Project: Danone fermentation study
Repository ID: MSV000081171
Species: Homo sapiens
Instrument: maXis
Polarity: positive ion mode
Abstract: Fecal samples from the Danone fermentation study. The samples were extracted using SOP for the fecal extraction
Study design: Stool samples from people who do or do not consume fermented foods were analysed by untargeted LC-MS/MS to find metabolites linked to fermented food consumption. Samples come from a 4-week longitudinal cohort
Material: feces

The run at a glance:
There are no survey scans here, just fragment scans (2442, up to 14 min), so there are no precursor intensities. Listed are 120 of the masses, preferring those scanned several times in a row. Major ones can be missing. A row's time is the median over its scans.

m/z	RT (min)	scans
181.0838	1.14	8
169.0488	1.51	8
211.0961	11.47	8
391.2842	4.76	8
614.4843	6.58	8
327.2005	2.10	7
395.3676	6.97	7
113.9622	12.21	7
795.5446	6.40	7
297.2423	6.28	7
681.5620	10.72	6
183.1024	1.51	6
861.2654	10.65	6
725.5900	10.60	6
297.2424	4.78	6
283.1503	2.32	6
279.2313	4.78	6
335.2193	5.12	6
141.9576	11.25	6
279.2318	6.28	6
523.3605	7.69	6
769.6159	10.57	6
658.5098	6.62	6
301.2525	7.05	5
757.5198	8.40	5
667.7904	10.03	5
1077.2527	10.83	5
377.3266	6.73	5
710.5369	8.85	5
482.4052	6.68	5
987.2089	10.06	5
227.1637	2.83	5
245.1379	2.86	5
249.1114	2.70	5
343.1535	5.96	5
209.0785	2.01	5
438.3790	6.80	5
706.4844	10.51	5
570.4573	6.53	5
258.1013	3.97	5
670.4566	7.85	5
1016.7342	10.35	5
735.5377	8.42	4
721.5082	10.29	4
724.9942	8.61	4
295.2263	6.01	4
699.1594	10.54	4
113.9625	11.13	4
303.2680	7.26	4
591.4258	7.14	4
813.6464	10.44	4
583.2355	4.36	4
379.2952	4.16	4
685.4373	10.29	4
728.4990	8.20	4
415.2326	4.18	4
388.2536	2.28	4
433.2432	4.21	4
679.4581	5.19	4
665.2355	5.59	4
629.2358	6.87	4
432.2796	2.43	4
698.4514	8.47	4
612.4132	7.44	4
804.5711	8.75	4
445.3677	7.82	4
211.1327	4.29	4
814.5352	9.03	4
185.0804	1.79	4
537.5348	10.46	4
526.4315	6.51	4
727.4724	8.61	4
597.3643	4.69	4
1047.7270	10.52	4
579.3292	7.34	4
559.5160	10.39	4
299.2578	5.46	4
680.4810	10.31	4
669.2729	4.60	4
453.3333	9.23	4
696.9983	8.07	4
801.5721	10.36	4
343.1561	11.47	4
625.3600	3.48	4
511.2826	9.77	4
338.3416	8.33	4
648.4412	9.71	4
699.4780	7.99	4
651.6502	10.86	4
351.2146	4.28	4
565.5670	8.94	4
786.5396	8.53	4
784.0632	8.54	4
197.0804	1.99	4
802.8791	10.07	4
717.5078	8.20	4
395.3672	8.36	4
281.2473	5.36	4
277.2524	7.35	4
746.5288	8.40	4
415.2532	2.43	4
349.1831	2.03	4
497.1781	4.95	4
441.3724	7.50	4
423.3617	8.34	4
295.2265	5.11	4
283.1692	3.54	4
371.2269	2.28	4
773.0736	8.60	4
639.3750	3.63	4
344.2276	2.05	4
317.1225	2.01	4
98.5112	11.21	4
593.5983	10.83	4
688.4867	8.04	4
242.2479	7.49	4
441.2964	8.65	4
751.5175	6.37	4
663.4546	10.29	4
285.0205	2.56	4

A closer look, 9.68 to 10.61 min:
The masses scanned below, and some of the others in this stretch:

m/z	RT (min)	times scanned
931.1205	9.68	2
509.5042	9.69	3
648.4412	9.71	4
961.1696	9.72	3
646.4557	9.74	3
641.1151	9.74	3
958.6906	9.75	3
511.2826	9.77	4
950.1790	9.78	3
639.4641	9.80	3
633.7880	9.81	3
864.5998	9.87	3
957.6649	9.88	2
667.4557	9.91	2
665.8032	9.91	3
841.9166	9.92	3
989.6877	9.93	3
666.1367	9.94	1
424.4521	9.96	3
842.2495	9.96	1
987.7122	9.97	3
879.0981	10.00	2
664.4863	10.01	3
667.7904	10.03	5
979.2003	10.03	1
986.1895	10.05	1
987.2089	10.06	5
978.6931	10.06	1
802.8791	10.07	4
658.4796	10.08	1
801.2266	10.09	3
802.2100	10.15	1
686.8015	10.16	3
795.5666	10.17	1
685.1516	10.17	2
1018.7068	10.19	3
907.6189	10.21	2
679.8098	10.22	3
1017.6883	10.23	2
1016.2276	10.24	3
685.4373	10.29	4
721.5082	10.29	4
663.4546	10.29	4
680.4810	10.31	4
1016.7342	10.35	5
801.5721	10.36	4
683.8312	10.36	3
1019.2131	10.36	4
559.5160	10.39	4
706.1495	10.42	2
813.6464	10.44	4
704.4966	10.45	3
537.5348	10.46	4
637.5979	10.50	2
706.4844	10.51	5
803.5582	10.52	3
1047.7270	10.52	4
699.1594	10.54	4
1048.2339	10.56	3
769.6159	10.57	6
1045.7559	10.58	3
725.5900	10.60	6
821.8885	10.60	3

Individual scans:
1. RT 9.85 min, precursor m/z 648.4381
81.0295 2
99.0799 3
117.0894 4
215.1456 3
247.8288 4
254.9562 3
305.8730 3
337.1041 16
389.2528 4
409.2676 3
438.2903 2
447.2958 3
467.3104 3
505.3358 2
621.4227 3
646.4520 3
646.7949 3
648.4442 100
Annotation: Low-mass fragments fit 99.0799 C6H11O+.

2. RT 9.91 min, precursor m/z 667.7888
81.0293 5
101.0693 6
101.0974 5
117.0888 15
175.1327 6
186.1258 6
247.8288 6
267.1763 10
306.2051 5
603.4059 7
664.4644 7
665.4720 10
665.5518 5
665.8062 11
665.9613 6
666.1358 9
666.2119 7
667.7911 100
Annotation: Likely inorganic or metal-containing ion. A better scan would help confirm this. Estimated probability 0.78.

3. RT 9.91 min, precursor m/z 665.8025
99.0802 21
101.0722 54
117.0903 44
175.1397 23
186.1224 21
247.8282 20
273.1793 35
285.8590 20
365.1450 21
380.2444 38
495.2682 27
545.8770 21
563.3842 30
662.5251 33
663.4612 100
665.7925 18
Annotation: Likely inorganic or metal-containing ion. A better scan would help confirm this. Estimated probability 0.78.

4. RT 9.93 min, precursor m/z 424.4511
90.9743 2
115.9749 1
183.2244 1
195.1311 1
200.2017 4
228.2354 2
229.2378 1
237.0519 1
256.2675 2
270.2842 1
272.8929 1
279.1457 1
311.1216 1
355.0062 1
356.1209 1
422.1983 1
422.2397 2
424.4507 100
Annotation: Best ion formula, uncertain: C28H58NO+. A better scan would help confirm this.

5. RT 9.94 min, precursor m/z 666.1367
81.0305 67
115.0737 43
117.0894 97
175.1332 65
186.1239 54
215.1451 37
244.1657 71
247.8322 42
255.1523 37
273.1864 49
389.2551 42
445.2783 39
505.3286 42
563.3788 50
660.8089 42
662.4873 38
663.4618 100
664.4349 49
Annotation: Likely inorganic or metal-containing ion. A better scan would help confirm this. Estimated probability 0.64.

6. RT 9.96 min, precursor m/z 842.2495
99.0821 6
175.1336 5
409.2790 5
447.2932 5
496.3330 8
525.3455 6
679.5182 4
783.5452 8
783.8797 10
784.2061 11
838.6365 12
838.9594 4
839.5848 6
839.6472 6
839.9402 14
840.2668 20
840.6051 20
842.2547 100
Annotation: Not annotated.

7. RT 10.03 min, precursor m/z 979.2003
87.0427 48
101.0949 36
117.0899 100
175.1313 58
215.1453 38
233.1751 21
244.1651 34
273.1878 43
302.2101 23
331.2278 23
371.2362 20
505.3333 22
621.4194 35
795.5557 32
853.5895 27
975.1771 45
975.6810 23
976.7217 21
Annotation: No annotation.

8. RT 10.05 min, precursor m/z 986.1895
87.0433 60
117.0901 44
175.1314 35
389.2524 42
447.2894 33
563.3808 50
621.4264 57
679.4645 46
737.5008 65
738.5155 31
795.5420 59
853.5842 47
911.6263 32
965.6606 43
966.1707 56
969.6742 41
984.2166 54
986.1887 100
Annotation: Low-mass fragments fit 117.0901 C6H13O2+, 87.0433 C4H7O2+.

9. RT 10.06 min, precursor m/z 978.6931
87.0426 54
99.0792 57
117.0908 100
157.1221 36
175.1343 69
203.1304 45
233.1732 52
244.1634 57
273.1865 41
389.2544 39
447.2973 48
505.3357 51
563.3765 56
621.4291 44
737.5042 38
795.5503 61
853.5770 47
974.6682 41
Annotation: Low-mass fragments fit 157.1221 C9H17O2+, 117.0908 C6H13O2+.

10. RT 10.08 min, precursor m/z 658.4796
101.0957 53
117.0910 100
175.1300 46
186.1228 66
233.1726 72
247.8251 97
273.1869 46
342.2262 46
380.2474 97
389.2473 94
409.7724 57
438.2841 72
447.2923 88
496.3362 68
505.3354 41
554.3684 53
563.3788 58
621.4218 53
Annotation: Low-mass fragments fit 101.0957 C6H13O+.

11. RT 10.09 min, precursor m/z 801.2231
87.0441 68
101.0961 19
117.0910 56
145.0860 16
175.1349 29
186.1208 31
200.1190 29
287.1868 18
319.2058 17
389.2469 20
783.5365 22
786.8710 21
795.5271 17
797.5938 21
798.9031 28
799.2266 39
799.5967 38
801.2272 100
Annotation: Low-mass fragments fit 117.0910 C6H13O2+, 101.0961 C6H13O+, 87.0441 C4H7O2+.

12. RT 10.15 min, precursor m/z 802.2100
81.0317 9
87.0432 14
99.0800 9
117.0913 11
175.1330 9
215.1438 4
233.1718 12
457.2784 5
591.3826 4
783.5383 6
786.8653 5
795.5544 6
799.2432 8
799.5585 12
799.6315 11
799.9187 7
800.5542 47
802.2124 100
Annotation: Low-mass fragments fit 99.0800 C6H11O+, 87.0432 C4H7O2+.

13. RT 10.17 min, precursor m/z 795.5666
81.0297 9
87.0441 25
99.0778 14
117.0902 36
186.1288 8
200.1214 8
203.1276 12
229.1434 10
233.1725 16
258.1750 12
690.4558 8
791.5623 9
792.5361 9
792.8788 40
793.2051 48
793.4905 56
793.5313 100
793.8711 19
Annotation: Low-mass fragments fit 117.0902 C6H13O2+, 87.0441 C4H7O2+.

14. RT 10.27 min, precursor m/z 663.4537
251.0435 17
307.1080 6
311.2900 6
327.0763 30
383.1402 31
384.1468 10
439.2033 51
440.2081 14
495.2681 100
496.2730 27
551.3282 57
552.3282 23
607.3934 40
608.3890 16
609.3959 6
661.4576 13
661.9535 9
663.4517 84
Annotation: The ion is C42H64O4P+.

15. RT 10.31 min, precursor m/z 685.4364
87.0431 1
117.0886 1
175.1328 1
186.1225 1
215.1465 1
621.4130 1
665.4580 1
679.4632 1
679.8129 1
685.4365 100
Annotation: Best ion formula, uncertain: C42H63NaO4P+. Another ion of the same compound would help confirm this.

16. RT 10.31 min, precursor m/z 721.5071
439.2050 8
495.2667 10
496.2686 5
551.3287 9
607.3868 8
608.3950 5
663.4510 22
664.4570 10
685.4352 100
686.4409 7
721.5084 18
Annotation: Best ion formula, uncertain: C44H70N2O4P+. Another ion of the same compound would help confirm this. Much of the strong signal is not assigned to this ion.

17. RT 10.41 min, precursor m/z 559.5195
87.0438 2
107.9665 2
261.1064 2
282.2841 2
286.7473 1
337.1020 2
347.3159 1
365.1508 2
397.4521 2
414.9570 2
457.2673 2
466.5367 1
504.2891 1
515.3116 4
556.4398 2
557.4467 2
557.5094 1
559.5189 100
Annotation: Low-mass fragments fit 87.0438 C4H7O2+.

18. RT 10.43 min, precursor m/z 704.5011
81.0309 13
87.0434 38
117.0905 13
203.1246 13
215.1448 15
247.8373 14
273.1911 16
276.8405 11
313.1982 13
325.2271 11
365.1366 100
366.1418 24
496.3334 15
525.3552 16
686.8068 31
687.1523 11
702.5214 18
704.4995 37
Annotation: Low-mass fragments fit 117.0905 C6H13O2+, 87.0434 C4H7O2+.

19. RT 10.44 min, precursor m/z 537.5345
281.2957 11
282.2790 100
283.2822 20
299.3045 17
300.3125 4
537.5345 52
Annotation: The ion is C34H69N2O2+.

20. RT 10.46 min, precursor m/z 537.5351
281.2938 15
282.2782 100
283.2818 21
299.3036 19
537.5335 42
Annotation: [M+H]+ of C34H68N2O2; a weak lead is N-[2-(hexadecanoylamino)ethyl]hexadecanamide, CCCCCCCCCCCCCCCC(=O)NCCNC(=O)CCCCCCCCCCCCCCC or something close to it. Estimated probability 0.68. Likely class: Fatty Acyls.
Fragment ions:
281.2938: C18H37N2+
282.2782: C18H36NO+
299.3036: C18H39N2O+
537.5335: C34H69N2O2+ (precursor)

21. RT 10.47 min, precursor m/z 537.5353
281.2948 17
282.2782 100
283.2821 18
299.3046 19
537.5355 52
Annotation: [M+H]+ of C34H68N2O2; a weak lead is N-[2-(hexadecanoylamino)ethyl]hexadecanamide, CCCCCCCCCCCCCCCC(=O)NCCNC(=O)CCCCCCCCCCCCCCC or something close to it. Estimated probability 0.68. Likely class: Fatty Acyls.
Fragment ions:
281.2948: C18H37N2+
282.2782: C18H36NO+
299.3046: C18H39N2O+
537.5355: C34H69N2O2+ (precursor)

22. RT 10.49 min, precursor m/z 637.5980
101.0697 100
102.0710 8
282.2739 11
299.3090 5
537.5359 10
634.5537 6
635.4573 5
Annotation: Likely inorganic or metal-containing ion. A better scan would help confirm this. Estimated probability 0.76.

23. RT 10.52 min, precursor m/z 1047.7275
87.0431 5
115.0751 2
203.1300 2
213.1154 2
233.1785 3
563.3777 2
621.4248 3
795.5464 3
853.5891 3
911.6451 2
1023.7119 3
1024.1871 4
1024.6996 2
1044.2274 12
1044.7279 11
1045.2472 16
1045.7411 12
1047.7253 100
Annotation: Low-mass fragments fit 115.0751 C6H11O2+, 87.0431 C4H7O2+.

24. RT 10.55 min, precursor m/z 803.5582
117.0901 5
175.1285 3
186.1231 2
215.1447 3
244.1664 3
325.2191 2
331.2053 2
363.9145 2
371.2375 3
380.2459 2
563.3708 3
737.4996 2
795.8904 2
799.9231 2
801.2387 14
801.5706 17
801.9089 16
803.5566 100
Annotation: Low-mass fragments fit 117.0901 C6H13O2+.

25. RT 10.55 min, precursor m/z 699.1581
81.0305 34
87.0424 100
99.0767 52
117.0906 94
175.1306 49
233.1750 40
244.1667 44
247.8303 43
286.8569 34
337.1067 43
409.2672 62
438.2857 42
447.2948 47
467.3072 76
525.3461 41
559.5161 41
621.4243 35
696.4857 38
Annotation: Low-mass fragments fit 117.0906 C6H13O2+.

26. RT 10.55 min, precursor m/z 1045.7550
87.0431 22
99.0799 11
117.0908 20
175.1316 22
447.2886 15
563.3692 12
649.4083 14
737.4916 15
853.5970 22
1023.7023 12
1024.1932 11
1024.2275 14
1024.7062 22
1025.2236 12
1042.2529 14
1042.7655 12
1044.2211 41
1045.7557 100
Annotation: Low-mass fragments fit 117.0908 C6H13O2+, 99.0799 C6H11O+.

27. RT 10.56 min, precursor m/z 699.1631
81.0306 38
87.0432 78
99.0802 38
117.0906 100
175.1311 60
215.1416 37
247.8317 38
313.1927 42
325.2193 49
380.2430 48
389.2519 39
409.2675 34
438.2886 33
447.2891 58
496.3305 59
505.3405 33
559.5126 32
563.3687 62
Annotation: Low-mass fragments fit 117.0906 C6H13O2+, 99.0802 C6H11O+, 87.0432 C4H7O2+.

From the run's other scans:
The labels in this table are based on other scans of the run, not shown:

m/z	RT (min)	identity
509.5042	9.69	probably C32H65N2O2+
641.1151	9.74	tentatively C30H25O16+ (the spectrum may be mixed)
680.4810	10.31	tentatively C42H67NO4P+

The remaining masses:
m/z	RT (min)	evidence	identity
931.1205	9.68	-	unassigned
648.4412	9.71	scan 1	unassigned
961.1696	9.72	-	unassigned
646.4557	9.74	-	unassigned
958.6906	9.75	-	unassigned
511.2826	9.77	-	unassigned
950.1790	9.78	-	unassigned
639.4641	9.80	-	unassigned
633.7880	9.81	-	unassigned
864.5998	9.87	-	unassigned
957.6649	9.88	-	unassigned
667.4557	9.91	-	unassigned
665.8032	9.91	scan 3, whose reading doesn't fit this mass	unassigned
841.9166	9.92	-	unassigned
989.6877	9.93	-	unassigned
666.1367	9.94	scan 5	probably an inorganic or metal-containing ion
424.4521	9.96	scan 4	tentatively C28H58NO+
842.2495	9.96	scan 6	unassigned
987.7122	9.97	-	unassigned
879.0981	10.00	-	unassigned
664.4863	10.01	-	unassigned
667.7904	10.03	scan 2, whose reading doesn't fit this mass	unassigned
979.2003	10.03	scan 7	unassigned
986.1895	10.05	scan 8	unassigned
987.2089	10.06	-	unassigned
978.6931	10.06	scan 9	unassigned
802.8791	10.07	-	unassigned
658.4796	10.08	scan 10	unassigned
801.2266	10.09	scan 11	unassigned
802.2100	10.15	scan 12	unassigned
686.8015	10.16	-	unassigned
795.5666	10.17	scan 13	unassigned
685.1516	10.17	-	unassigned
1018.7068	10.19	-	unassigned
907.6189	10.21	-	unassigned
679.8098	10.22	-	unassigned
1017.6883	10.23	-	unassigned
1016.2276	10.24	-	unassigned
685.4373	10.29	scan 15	tentatively C42H63NaO4P+
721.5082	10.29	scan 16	tentatively C44H70N2O4P+ (the spectrum may be mixed)
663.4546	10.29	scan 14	probably C42H64O4P+
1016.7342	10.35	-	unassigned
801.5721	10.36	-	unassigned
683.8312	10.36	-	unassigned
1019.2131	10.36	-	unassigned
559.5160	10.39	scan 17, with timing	probably [M+Na]+ of the molecule that gives 537.5348 (tentatively N-[2-(hexadecanoylamino)ethyl]hexadecanamide or an isomer), usually a lab contaminant
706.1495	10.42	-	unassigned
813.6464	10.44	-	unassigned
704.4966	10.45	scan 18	unassigned
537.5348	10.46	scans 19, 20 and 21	tentatively N-[2-(hexadecanoylamino)ethyl]hexadecanamide or an isomer, C34H68N2O2 [M+H]+, usually a lab contaminant
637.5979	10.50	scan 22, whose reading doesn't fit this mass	unassigned
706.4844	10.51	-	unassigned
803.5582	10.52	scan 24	unassigned
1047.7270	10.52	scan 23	unassigned
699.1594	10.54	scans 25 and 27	unassigned
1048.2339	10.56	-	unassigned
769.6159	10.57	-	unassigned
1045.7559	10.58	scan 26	unassigned
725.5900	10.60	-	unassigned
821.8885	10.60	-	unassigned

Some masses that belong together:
- At 10.46 min, 2 masses probably come from one molecule, tentatively N-[2-(hexadecanoylamino)ethyl]hexadecanamide or an isomer (C34H68N2O2), usually a lab contaminant: 537.5348 [M+H]+ and 559.5160 [M+Na]+.